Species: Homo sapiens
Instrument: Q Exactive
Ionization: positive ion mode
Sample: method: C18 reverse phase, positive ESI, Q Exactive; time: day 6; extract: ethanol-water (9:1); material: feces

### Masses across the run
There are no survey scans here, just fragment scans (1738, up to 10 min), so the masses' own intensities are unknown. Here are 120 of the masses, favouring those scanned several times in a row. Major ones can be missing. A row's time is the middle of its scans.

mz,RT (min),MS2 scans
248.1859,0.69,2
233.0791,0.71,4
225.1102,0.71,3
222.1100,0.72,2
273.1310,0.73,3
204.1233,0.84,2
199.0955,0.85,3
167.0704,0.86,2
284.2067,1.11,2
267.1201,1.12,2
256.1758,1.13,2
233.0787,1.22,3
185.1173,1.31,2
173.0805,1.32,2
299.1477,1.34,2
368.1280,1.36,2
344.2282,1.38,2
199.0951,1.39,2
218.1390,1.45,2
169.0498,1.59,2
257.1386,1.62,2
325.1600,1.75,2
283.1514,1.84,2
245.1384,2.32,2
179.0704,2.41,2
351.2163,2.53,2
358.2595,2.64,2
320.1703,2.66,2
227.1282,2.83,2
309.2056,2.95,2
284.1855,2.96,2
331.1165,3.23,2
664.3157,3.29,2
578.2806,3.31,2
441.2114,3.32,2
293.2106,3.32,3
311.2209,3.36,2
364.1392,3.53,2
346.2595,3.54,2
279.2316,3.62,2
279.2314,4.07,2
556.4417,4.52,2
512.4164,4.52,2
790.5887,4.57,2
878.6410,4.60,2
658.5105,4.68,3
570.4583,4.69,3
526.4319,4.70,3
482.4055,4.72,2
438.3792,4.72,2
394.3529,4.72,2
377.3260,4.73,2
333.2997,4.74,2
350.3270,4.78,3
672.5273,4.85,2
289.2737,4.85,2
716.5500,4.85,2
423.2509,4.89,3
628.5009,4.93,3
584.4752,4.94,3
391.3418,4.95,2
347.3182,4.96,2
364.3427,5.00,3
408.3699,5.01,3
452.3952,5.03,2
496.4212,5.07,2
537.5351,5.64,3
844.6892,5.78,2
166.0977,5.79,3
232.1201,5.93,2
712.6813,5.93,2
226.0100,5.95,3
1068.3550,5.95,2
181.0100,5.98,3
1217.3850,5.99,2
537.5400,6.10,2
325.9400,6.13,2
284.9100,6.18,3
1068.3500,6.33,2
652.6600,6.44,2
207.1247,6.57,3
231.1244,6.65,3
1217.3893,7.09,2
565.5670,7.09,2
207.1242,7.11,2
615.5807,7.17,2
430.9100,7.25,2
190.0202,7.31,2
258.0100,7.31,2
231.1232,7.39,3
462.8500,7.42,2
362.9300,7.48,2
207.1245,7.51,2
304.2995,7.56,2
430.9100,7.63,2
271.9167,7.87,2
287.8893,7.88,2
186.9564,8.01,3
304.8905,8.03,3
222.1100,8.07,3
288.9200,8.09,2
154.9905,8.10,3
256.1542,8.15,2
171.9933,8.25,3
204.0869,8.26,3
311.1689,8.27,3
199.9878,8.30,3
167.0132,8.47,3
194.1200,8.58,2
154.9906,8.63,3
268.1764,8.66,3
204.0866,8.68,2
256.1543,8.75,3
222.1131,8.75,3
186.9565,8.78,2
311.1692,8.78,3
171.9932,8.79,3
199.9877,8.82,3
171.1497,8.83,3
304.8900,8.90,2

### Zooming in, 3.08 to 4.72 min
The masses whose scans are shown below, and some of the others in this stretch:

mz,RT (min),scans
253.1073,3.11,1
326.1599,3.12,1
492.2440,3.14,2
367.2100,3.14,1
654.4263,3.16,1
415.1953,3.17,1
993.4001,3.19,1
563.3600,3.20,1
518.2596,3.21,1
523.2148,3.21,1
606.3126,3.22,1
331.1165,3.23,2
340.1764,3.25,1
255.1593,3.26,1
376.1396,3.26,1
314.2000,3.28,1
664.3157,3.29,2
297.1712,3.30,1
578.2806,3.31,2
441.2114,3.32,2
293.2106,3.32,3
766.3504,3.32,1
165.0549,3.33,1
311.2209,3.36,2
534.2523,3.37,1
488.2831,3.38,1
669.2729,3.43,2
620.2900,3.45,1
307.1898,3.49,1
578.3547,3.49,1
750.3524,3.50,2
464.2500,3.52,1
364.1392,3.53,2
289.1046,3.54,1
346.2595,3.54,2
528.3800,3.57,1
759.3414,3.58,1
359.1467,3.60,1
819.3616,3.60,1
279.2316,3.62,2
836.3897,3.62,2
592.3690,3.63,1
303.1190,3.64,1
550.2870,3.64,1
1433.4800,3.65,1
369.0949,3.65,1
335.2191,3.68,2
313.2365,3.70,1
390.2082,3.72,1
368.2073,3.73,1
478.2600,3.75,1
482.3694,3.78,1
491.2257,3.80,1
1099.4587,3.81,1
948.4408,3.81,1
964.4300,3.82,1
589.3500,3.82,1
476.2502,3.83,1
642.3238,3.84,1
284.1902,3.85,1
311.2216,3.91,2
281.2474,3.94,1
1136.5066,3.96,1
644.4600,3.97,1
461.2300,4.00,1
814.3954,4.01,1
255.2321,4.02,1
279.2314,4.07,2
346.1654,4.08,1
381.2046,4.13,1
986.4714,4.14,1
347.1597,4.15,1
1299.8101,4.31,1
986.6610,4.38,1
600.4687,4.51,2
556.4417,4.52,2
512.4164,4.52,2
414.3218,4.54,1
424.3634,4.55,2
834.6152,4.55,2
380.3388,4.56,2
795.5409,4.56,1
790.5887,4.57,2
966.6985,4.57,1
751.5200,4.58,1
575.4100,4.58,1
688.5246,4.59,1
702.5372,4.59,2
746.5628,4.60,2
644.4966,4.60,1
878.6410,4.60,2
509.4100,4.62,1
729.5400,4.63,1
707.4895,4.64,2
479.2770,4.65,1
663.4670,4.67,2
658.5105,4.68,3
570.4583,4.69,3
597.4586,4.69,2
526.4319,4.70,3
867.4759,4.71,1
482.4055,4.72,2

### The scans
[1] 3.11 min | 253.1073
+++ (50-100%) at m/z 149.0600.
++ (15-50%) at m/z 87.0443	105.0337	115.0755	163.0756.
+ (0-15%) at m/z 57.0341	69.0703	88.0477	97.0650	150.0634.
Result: C13H17O5+; most likely C13H16O5 as [M+H]+. No structure assigned. Estimated probability 0.97. Likely class: Benzene and substituted derivatives.
Annotated peaks:
  163.0756: C10H11O2+ (C3H6O3 lost)
  149.0600: C9H9O2+
  115.0755: C6H11O2+
  105.0337: C7H5O+
  97.0650: C6H9O+
  87.0443: C4H7O2+

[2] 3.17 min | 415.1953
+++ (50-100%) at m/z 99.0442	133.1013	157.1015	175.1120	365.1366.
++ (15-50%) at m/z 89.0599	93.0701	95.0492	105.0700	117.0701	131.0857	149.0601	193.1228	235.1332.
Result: Tentative composition C20H31O9+. Estimated probability 0.59.
Annotated peaks:
  235.1332: C14H19O3+
  193.1228: C12H17O2+
  175.1120: C12H15O+
  157.1015: C12H13+
  149.0601: C9H9O2+
  133.1013: C10H13+
  131.0857: C10H11+
  117.0701: C9H9+
  105.0700: C8H9+
  99.0442: C5H7O2+
  95.0492: C6H7O+
  93.0701: C7H9+
  89.0599: C4H9O2+

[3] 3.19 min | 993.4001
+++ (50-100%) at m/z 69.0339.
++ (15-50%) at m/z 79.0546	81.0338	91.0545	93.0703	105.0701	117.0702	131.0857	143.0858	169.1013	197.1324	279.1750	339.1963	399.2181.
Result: Fragments with one fitting formula: 169.1013 C13H13+, 143.0858 C11H11+, 131.0857 C10H11+, 117.0702 C9H9+, 105.0701 C8H9+, 93.0703 C7H9+, 91.0545 C7H7+, 81.0338 C5H5O+, 79.0546 C6H7+, 69.0339 C4H5O+. Commonly read as 91.0545 (benzyl or tropylium), though other structures fit. Formula: undetermined. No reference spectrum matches.

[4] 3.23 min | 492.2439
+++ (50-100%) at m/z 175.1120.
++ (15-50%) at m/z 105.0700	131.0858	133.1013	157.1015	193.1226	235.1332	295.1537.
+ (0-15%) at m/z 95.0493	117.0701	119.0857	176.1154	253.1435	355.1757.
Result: C22H38NO11+; most likely C22H34O11 as [M+NH4]+. No structure assigned. Estimated probability 0.98.
Annotated peaks:
  355.1757: C18H27O7+
  295.1537: C16H23O5+
  253.1435: C14H21O4+
  235.1332: C14H19O3+
  193.1226: C12H17O2+
  175.1120: C12H15O+
  157.1015: C12H13+
  133.1013: C10H13+
  131.0858: C10H11+
  119.0857: C9H11+
  117.0701: C9H9+
  105.0700: C8H9+
  95.0493: C6H7O+

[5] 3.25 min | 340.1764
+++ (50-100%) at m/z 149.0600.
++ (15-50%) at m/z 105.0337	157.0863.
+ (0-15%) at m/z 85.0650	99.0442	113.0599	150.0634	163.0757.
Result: C17H26NO6+; most likely C17H22O6 as [M+NH4]+. No structure assigned. Estimated probability 0.92. Likely class: Benzene and substituted derivatives.
Annotated peaks:
  157.0863: C8H13O3+
  149.0600: C9H9O2+
  113.0599: C6H9O2+
  105.0337: C7H5O+
  99.0442: C5H7O2+
  85.0650: C5H9O+
Candidates for C17H22O6 [M+NH4]+, with the chance of each:
  CC(=O)CCCC(=O)OCCOCCOC(=O)c1ccccc1 (in silico) 0.16
  not listed 0.84

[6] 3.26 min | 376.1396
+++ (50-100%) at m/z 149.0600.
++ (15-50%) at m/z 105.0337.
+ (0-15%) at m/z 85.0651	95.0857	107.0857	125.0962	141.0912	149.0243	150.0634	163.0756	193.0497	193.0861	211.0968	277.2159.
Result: C19H22NO7+; most likely C19H18O7 as [M+NH4]+. No structure assigned. Estimated probability 0.99. Likely class: Benzene and substituted derivatives.
Annotated peaks:
  211.0968: C11H15O4+
  193.0861: C11H13O3+
  193.0497: C10H9O4+
  163.0756: C10H11O2+
  149.0600: C9H9O2+
  141.0912: C8H13O2+
  125.0962: C8H13O+
  105.0337: C7H5O+

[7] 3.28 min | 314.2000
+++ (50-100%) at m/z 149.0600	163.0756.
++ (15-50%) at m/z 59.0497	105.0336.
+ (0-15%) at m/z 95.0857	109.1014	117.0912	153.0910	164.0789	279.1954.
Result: Fragments with one fitting formula: 59.0497 C3H7O+. Formula: undetermined. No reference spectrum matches.

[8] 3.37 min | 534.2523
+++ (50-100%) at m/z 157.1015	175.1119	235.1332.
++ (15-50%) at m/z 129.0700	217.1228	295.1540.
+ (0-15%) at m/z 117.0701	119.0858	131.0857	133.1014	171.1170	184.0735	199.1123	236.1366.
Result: Fragments with one fitting formula: 171.1170 C13H15+, 157.1015 C12H13+, 133.1014 C10H13+, 131.0857 C10H11+, 129.0700 C10H9+, 119.0858 C9H11+, 117.0701 C9H9+. Formula: undetermined. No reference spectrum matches.

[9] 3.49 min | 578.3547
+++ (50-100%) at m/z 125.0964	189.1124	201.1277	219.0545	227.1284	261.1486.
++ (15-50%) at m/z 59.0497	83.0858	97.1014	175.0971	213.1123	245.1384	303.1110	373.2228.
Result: Composition C28H52NO11+; not identified further. Estimated probability 0.97. Likely class: Glycerolipids.
Annotated peaks:
  373.2228: C19H33O7+
  303.1110: C16H17NO5+•
  261.1486: C16H21O3+
  245.1384: C12H21O5+
  227.1284: C12H19O4+
  213.1123: C11H17O4+
  201.1277: C14H17O+
  189.1124: C9H17O4+
  175.0971: C8H15O4+
  125.0964: C8H13O+
  97.1014: C7H13+
  83.0858: C6H11+
  59.0497: C3H7O+

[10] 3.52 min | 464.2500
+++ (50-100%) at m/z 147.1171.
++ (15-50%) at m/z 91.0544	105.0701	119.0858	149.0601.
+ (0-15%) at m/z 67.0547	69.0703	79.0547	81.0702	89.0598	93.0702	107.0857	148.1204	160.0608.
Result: C21H38NO10+; most likely C21H34O10 as [M+NH4]+. No structure assigned. Estimated probability 0.91. Likely class: Carboxylic acids and derivatives.
Annotated peaks:
  160.0608: C6H10NO4+
  149.0601: C9H9O2+
  147.1171: C11H15+
  119.0858: C9H11+
  107.0857: C8H11+
  105.0701: C8H9+
  93.0702: C7H9+
  91.0544: C7H7+
  89.0598: C4H9O2+
  81.0702: C6H9+
  79.0547: C6H7+
  69.0703: C5H9+
  67.0547: C5H7+

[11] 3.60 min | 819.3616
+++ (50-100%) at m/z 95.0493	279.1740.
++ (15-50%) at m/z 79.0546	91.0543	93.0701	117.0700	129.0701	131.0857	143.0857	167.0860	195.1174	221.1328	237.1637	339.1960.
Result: Fragments with one fitting formula: 143.0857 C11H11+, 131.0857 C10H11+, 129.0701 C10H9+, 117.0700 C9H9+, 93.0701 C7H9+, 91.0543 C7H7+, 79.0546 C6H7+. Commonly read as 91.0543 (benzyl or tropylium), though other structures fit. Formula: undetermined. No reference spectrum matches.

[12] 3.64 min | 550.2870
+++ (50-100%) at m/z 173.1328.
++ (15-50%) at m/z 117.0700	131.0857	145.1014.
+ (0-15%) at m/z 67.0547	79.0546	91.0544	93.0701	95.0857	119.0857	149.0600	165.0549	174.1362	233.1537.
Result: C25H44NO12+; most likely C25H40O12 as [M+NH4]+. No structure assigned. Estimated probability 0.78.
Annotated peaks:
  233.1537: C15H21O2+
  173.1328: C13H17+
  165.0549: C9H9O3+
  149.0600: C9H9O2+
  145.1014: C11H13+
  131.0857: C10H11+
  119.0857: C9H11+
  117.0700: C9H9+
  95.0857: C7H11+
  93.0701: C7H9+
  91.0544: C7H7+
  79.0546: C6H7+
  67.0547: C5H7+

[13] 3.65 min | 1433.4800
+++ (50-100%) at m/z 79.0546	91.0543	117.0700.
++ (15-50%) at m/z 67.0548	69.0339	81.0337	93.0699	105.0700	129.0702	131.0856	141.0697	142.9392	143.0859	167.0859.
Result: Fragments with one fitting formula: 143.0859 C11H11+, 141.0697 C11H9+, 131.0856 C10H11+, 129.0702 C10H9+, 117.0700 C9H9+, 105.0700 C8H9+, 93.0699 C7H9+, 91.0543 C7H7+, 81.0337 C5H5O+, 79.0546 C6H7+, 69.0339 C4H5O+, 67.0548 C5H7+. Commonly read as 91.0543 (benzyl or tropylium), though other structures fit. Formula: undetermined. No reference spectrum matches.

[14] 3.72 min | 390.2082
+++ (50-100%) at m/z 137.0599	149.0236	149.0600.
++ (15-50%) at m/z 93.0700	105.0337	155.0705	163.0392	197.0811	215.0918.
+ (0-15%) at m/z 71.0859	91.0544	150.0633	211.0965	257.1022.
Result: Fragments with one fitting formula: 155.0705 C8H11O3+, 93.0700 C7H9+, 91.0544 C7H7+, 71.0859 C5H11+. Formula: undetermined. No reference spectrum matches.

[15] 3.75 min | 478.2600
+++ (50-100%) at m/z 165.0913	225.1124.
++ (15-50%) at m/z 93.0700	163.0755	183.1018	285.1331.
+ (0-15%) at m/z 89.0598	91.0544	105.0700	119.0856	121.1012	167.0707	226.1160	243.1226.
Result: Fragments with one fitting formula: 121.1012 C9H13+, 119.0856 C9H11+, 105.0700 C8H9+, 93.0700 C7H9+, 91.0544 C7H7+, 89.0598 C4H9O2+. Formula: undetermined. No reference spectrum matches.

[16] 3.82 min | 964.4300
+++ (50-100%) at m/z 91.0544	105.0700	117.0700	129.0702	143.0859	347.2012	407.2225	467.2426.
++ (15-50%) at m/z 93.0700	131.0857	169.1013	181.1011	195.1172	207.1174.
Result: Fragments with one fitting formula: 169.1013 C13H13+, 143.0859 C11H11+, 131.0857 C10H11+, 129.0702 C10H9+, 117.0700 C9H9+, 105.0700 C8H9+, 93.0700 C7H9+, 91.0544 C7H7+. Commonly read as 91.0544 (benzyl or tropylium), though other structures fit. Formula: undetermined. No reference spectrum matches.

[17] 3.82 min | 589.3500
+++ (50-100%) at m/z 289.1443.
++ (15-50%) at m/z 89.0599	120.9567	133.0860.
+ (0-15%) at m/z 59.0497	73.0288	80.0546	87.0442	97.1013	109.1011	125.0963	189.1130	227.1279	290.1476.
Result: Fragments with one fitting formula: 125.0963 C8H13O+, 109.1011 C8H13+, 97.1013 C7H13+, 89.0599 C4H9O2+, 87.0442 C4H7O2+, 73.0288 C3H5O2+, 59.0497 C3H7O+. Commonly read as 89.0599 (polyethylene glycol unit), though other structures fit. Formula: undetermined. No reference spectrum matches.

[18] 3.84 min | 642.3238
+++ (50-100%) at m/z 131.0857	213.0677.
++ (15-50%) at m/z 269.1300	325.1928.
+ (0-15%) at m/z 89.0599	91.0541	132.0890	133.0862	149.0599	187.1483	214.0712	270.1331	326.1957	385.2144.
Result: Fragments with one fitting formula: 131.0857 C10H11+, 89.0599 C4H9O2+. Formula: undetermined. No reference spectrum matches.

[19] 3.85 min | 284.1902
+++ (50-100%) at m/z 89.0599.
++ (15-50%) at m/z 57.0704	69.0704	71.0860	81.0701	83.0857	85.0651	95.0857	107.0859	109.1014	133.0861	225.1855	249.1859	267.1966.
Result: Fragments with one fitting formula: 109.1014 C8H13+, 107.0859 C8H11+, 95.0857 C7H11+, 83.0857 C6H11+, 81.0701 C6H9+, 71.0860 C5H11+, 69.0704 C5H9+, 57.0704 C4H9+. Formula: undetermined. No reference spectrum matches.

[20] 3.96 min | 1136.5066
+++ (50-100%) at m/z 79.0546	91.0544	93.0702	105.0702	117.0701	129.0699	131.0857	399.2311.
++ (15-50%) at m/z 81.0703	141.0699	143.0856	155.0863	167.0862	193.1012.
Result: Fragments with one fitting formula: 155.0863 C12H11+, 143.0856 C11H11+, 141.0699 C11H9+, 131.0857 C10H11+, 129.0699 C10H9+, 117.0701 C9H9+, 105.0702 C8H9+, 93.0702 C7H9+, 91.0544 C7H7+, 81.0703 C6H9+, 79.0546 C6H7+. Commonly read as 91.0544 (benzyl or tropylium), though other structures fit. Formula: undetermined. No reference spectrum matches.

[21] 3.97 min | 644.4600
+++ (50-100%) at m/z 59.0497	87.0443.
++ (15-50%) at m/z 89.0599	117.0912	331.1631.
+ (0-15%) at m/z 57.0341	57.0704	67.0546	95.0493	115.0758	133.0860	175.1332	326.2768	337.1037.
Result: C31H66NO12+; most likely C31H62O12 as [M+NH4]+. No structure assigned. Estimated probability 0.83.
Annotated peaks:
  331.1631: C15H25NO7+•
  175.1332: C9H19O3+
  133.0860: C6H13O3+
  117.0912: C6H13O2+
  115.0758: C6H11O2+
  95.0493: C6H7O+
  89.0599: C4H9O2+
  87.0443: C4H7O2+
  67.0546: C5H7+
  59.0497: C3H7O+
  57.0704: C4H9+
  57.0341: C3H5O+

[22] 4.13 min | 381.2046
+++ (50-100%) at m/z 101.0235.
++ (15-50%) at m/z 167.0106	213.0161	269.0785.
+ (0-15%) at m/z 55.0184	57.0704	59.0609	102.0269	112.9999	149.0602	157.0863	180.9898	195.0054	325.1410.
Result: Tentative formulas, best first: C17H34O7P+ 0.58. The first would be C17H33O7P as [M+H]+. Under C17H34O7P+: fragments: 325.1410 C13H26O7P+, 269.0785 C9H18O7P+, 213.0161 C5H10O7P+, 195.0054 C5H8O6P+, 180.9898 C4H6O6P+, 167.0106 C4H8O5P+, 157.0863 C8H13O3+, 112.9999 CH6O4P+, 101.0235 C4H5O3+, 57.0704 C4H9+, 55.0184 C3H3O+. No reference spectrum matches.

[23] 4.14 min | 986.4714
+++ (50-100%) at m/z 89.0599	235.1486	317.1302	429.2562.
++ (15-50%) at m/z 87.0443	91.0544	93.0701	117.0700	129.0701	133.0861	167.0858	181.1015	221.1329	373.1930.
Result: Fragments with one fitting formula: 133.0861 C6H13O3+, 129.0701 C10H9+, 117.0700 C9H9+, 93.0701 C7H9+, 91.0544 C7H7+, 89.0599 C4H9O2+, 87.0443 C4H7O2+. Commonly read as 133.0861 (polyethylene glycol unit), 91.0544 (benzyl or tropylium), 89.0599 (polyethylene glycol unit), though other structures fit. Formula: undetermined. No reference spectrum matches.

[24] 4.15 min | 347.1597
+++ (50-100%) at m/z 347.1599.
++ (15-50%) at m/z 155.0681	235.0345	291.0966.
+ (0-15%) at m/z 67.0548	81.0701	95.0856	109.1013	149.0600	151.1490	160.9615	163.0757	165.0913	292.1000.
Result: Tentative composition C14H29NaO6P+. Estimated probability 0.69.
Annotated peaks:
  347.1599: C14H29NaO6P+ (precursor)
  291.0966: C10H21NaO6P+ (C4H8 lost)
  235.0345: C6H13NaO6P+
  165.0913: C10H13O2+
  163.0757: C10H11O2+
  160.9615: C2H3NaO5P+
  155.0681: C6H12NaO3+
  151.1490: C11H19+
  149.0600: C9H9O2+
  109.1013: C8H13+
  95.0856: C7H11+
  81.0701: C6H9+
  67.0548: C5H7+
Candidates for C14H29O6P [M+Na]+, with the chance of each:
  CCCCOC(=O)COP(=O)(OCCCC)OCCCC (in silico) 0.13
  not listed 0.87

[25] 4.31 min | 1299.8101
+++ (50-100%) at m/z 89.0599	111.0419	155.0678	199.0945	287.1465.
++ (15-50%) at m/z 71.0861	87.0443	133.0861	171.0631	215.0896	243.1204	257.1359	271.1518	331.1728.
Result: Fragments with one fitting formula: 133.0861 C6H13O3+, 89.0599 C4H9O2+, 87.0443 C4H7O2+, 71.0861 C5H11+. Commonly read as 133.0861 (polyethylene glycol unit), 89.0599 (polyethylene glycol unit), though other structures fit. Formula: undetermined. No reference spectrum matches.

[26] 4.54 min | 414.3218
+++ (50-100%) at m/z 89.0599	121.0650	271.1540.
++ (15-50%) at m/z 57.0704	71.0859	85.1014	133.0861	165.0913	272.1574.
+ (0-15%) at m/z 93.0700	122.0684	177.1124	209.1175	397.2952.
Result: Tentatively nonoxynol 4, CCCCCCCCCc1ccc(OCCOCCOCCOCCO)cc1 or a related isomer (C23H40O5, [M+NH4]+). Estimated probability 0.51.
Annotated peaks:
  397.2952: C23H41O5+ (NH3 lost)
  271.1540: C14H23O5+
  209.1175: C12H17O3+
  165.0913: C10H13O2+
  121.0650: C8H9O+
  93.0700: C7H9+
  85.1014: C6H13+
  71.0859: C5H11+
  57.0704: C4H9+

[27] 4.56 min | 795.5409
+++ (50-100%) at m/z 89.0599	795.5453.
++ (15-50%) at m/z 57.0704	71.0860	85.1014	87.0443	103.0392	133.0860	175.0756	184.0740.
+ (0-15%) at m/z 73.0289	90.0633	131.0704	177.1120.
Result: Fragments with one fitting formula: 103.0392 C4H7O3+, 89.0599 C4H9O2+, 87.0443 C4H7O2+, 85.1014 C6H13+, 73.0289 C3H5O2+, 71.0860 C5H11+, 57.0704 C4H9+. Commonly read as 89.0599 (polyethylene glycol unit), though other structures fit. Formula: undetermined. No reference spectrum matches.

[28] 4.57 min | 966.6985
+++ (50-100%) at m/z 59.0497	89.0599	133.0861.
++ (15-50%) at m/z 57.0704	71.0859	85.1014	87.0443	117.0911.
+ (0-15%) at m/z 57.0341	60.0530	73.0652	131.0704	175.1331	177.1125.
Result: Tentatively CCCCCCCCCCCCCOCCOCCOCCOCCOCCOCCOCCOCCOCCOCCOCCOCCOCCOCCOCCOCCOCCO or a related isomer (C47H96O18, [M+NH4]+). Estimated probability 0.51.
Annotated peaks:
  177.1125: C8H17O4+
  175.1331: C9H19O3+
  133.0861: C6H13O3+
  131.0704: C6H11O3+
  117.0911: C6H13O2+
  89.0599: C4H9O2+
  87.0443: C4H7O2+
  85.1014: C6H13+
  73.0652: C4H9O+
  71.0859: C5H11+
  59.0497: C3H7O+
  57.0704: C4H9+
  57.0341: C3H5O+
Candidates for C47H96O18 [M+NH4]+, with the chance of each:
  CCCCCCCCCCCCCOCCOCCOCCOCCOCCOCCOCCOCCOCCOCCOCCOCCOCCOCCOCCOCCOCCO 0.28
  CC(C)CCCCCCCCCCOCCOCCOCCOCCOCCOCCOCCOCCOCCOCCOCCOCCOCCOCCOCCOCCOCCO 0.15
  not listed 0.57

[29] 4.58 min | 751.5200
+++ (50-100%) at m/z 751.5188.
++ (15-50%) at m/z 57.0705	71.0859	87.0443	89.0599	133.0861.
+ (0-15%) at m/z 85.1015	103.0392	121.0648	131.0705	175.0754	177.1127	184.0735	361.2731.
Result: Fragments with one fitting formula: 133.0861 C6H13O3+, 131.0705 C6H11O3+, 103.0392 C4H7O3+, 89.0599 C4H9O2+, 87.0443 C4H7O2+, 85.1015 C6H13+, 71.0859 C5H11+, 57.0705 C4H9+. Commonly read as 133.0861 (polyethylene glycol unit), 89.0599 (polyethylene glycol unit), though other structures fit. Tentative formulas, best first: C39H75O13+ 0.42. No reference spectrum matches.

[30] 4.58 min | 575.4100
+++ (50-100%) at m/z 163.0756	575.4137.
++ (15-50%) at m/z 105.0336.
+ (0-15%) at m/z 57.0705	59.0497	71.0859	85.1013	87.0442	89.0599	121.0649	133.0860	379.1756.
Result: Tentative composition C29H60NaO9+. This ion alone may not settle the call. Estimated probability 0.58.
Annotated peaks:
  575.4137: C29H60NaO9+ (precursor)
  163.0756: C10H11O2+
  133.0860: C6H13O3+
  105.0336: C7H5O+
  89.0599: C4H9O2+
  87.0442: C4H7O2+

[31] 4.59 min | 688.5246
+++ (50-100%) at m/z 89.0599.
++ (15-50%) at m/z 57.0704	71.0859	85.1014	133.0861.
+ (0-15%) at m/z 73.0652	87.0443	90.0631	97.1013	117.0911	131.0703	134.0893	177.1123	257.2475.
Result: Tentatively CCCCCCCCCCCCOCCOCCOCCOCCOCCOCCOCCOCCOCCOCCOCCO or a related isomer (C34H70O12, [M+NH4]+). Estimated probability 0.57. Likely class: Organooxygen compounds.
Annotated peaks:
  257.2475: C16H33O2+
  177.1123: C8H17O4+
  133.0861: C6H13O3+
  117.0911: C6H13O2+
  97.1013: C7H13+
  89.0599: C4H9O2+
  87.0443: C4H7O2+
  85.1014: C6H13+
  73.0652: C4H9O+
  71.0859: C5H11+
  57.0704: C4H9+

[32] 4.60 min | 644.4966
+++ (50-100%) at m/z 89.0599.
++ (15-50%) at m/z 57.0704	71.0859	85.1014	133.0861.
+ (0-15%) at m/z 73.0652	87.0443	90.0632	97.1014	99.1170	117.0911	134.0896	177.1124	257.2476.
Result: Tentatively CCCCCCCCCCCCOCCOCCOCCOCCOCCOCCOCCOCCOCCOCCO or a related isomer (C32H66O11, [M+NH4]+). Estimated probability 0.54. Likely class: Organooxygen compounds.
Annotated peaks:
  257.2476: C16H33O2+
  177.1124: C8H17O4+
  133.0861: C6H13O3+
  117.0911: C6H13O2+
  89.0599: C4H9O2+
  87.0443: C4H7O2+
  85.1014: C6H13+
  73.0652: C4H9O+
  71.0859: C5H11+
  57.0704: C4H9+

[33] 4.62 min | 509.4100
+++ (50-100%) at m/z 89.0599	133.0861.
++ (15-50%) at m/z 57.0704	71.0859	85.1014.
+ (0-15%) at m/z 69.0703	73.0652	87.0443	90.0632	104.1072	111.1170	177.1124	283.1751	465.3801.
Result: Fragments with one fitting formula: 89.0599 C4H9O2+, 87.0443 C4H7O2+, 85.1014 C6H13+, 71.0859 C5H11+, 69.0703 C5H9+, 57.0704 C4H9+. Commonly read as 89.0599 (polyethylene glycol unit), though other structures fit. Formula: undetermined. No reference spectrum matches.

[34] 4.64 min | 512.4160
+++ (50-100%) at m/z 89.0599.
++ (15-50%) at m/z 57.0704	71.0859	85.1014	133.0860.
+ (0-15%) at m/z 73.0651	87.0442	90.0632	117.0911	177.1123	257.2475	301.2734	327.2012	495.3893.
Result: Tentatively Dodecylheptaglycol, CCCCCCCCCCCCOCCOCCOCCOCCOCCOCCOCCO or a related isomer (C26H54O8, [M+NH4]+). Estimated probability 0.54. Likely class: Organooxygen compounds.
Annotated peaks:
  495.3893: C26H55O8+ (NH3 lost)
  327.2012: C14H31O8+
  257.2475: C16H33O2+
  177.1123: C8H17O4+
  133.0860: C6H13O3+
  117.0911: C6H13O2+
  89.0599: C4H9O2+
  85.1014: C6H13+
  73.0651: C4H9O+
  71.0859: C5H11+
  57.0704: C4H9+

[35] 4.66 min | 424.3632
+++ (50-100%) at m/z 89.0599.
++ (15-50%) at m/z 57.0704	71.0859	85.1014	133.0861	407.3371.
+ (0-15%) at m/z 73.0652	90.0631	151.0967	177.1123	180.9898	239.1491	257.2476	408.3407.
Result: Tentatively Laureth-5, CCCCCCCCCCCCOCCOCCOCCOCCOCCO or a related isomer (C22H46O6, [M+NH4]+). Estimated probability 0.69. Likely class: Organooxygen compounds.
Annotated peaks:
  407.3371: C22H47O6+ (NH3 lost)
  239.1491: C10H23O6+
  85.1014: C6H13+
  71.0859: C5H11+
  57.0704: C4H9+

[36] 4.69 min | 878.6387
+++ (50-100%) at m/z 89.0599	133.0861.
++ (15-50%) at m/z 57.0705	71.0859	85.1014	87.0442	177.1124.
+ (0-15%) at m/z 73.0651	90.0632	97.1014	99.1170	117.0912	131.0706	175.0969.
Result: Tentatively CCCCCCCCCCCCCOCCOCCOCCOCCOCCOCCOCCOCCOCCOCCOCCOCCOCCOCCOCCO or a related isomer (C43H88O16, [M+NH4]+). Estimated probability 0.51. Likely class: Organooxygen compounds.
Annotated peaks:
  177.1124: C8H17O4+
  133.0861: C6H13O3+
  131.0706: C6H11O3+
  117.0912: C6H13O2+
  89.0599: C4H9O2+
  87.0442: C4H7O2+
  85.1014: C6H13+
  73.0651: C4H9O+
  71.0859: C5H11+
  57.0705: C4H9+
Candidates for C43H88O16 [M+NH4]+, with the chance of each:
  CCCCCCCCCCCCCOCCOCCOCCOCCOCCOCCOCCOCCOCCOCCOCCOCCOCCOCCOCCO 0.28
  CC(C)CCCCCCCCCCOCCOCCOCCOCCOCCOCCOCCOCCOCCOCCOCCOCCOCCOCCOCCO 0.07
  not listed 0.65

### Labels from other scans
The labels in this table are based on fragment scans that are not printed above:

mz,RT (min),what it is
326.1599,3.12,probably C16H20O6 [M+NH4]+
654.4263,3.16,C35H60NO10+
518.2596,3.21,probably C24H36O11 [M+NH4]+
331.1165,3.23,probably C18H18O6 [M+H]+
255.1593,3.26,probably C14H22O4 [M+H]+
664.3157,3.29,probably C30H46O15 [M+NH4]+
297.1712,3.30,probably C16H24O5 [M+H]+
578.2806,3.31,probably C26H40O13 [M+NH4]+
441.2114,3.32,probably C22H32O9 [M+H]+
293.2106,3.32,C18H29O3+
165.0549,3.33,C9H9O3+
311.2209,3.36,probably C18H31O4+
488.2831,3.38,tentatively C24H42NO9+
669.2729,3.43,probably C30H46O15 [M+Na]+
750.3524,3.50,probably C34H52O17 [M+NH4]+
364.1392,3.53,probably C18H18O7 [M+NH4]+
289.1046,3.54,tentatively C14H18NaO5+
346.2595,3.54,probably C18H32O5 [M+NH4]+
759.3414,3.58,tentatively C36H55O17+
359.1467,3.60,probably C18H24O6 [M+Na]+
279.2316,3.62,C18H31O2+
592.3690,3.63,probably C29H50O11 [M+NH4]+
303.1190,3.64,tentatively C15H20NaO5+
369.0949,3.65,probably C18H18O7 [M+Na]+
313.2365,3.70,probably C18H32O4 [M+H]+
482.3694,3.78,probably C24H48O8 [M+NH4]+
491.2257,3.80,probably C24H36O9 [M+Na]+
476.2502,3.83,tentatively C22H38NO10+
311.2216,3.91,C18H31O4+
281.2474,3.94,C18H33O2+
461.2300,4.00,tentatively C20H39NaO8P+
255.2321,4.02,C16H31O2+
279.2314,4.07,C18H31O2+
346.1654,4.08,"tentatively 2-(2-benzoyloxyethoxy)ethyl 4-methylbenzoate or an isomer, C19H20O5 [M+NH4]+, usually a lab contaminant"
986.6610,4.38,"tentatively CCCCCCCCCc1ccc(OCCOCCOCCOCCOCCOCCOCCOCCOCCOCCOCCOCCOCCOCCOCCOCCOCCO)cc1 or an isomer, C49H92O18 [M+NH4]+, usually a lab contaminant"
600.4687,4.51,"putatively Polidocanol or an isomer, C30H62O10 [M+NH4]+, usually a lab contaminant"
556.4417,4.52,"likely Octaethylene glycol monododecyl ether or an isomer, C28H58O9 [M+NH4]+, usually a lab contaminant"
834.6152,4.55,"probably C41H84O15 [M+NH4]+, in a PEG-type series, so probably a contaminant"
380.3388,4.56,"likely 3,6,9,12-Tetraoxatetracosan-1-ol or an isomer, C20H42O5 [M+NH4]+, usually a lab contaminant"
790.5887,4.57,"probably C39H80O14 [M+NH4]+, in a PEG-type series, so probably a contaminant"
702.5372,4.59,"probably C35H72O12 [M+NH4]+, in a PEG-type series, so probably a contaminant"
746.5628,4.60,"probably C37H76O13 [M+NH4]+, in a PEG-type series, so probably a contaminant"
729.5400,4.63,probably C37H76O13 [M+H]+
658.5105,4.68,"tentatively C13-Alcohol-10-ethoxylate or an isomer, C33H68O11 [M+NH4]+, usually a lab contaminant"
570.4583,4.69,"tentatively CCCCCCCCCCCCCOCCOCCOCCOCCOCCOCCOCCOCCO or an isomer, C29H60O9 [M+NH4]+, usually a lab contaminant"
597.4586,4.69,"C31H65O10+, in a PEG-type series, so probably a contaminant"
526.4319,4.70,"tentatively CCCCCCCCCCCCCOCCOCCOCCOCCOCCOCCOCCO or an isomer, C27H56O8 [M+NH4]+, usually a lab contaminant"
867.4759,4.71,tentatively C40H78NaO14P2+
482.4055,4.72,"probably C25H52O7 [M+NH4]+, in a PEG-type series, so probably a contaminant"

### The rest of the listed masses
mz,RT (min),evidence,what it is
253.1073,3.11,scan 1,probably C13H16O5 [M+H]+
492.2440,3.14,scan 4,probably C22H34O11 [M+NH4]+
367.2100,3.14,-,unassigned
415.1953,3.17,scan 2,tentatively C20H31O9+
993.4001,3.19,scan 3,unassigned
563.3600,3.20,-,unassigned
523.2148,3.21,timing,probably [M+Na]+ of the molecule that gives 518.2596 (C24H36O11)
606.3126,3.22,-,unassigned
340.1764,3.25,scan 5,probably C17H22O6 [M+NH4]+
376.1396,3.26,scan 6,probably C19H18O7 [M+NH4]+
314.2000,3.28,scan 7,unassigned
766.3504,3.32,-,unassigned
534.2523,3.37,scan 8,unassigned
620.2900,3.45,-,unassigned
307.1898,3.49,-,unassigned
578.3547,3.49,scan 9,C28H52NO11+
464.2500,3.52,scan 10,probably C21H34O10 [M+NH4]+
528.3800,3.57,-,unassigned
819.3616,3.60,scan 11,unassigned
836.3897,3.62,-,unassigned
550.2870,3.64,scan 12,probably C25H40O12 [M+NH4]+
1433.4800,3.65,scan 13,unassigned
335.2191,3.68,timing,probably [M+Na]+ of the molecule that gives 313.2365 (C18H32O4)
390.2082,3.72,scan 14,unassigned
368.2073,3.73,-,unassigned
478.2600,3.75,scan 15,unassigned
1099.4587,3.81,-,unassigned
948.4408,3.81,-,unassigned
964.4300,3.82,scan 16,unassigned
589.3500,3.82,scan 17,unassigned
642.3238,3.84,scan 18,unassigned
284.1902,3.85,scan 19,unassigned
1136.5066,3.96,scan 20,unassigned
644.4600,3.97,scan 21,probably C31H62O12 [M+NH4]+
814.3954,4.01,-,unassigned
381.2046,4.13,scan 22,unassigned
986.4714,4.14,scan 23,unassigned
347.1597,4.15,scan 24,tentatively C14H29NaO6P+
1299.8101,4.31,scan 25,unassigned
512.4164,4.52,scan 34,"tentatively Dodecylheptaglycol or an isomer, C26H54O8 [M+NH4]+, usually a lab contaminant"
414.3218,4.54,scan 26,"tentatively nonoxynol 4 or an isomer, C23H40O5 [M+NH4]+, usually a lab contaminant"
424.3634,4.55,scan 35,"tentatively Laureth-5 or an isomer, C22H46O6 [M+NH4]+, usually a lab contaminant"
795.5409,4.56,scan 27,unassigned
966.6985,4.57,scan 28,"tentatively CCCCCCCCCCCCCOCCOCCOCCOCCOCCOCCOCCOCCOCCOCCOCCOCCOCCOCCOCCOCCOCCO or an isomer, C47H96O18 [M+NH4]+, usually a lab contaminant"
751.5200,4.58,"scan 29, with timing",probably [M+Na]+ of the molecule that gives 729.5400 (C37H76O13)
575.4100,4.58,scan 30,tentatively C29H60NaO9+
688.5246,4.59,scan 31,"tentatively CCCCCCCCCCCCOCCOCCOCCOCCOCCOCCOCCOCCOCCOCCOCCO or an isomer, C34H70O12 [M+NH4]+, usually a lab contaminant"
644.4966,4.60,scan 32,"tentatively CCCCCCCCCCCCOCCOCCOCCOCCOCCOCCOCCOCCOCCOCCO or an isomer, C32H66O11 [M+NH4]+, usually a lab contaminant"
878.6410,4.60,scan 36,"tentatively CCCCCCCCCCCCCOCCOCCOCCOCCOCCOCCOCCOCCOCCOCCOCCOCCOCCOCCOCCO or an isomer, C43H88O16 [M+NH4]+, usually a lab contaminant"
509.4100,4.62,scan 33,unassigned
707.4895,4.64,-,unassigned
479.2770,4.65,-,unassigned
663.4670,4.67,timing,"probably [M+Na]+ of the molecule that gives 658.5105 (tentatively C13-Alcohol-10-ethoxylate or an isomer), usually a lab contaminant"

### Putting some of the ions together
- At 3.21 min, 2 masses probably come from one molecule, C24H36O11: 518.2596 [M+NH4]+ and 523.2148 [M+Na]+.
- At 3.70 min, 2 masses probably come from one molecule, C18H32O4: 313.2365 [M+H]+ and 335.2191 [M+Na]+.
- At 4.63 min, 2 masses probably come from one molecule, C37H76O13: 729.5400 [M+H]+ and 751.5200 [M+Na]+.
- At 4.68 min, 2 masses probably come from one molecule, tentatively C13-Alcohol-10-ethoxylate or an isomer (C33H68O11), usually a lab contaminant: 658.5105 [M+NH4]+ and 663.4670 [M+Na]+.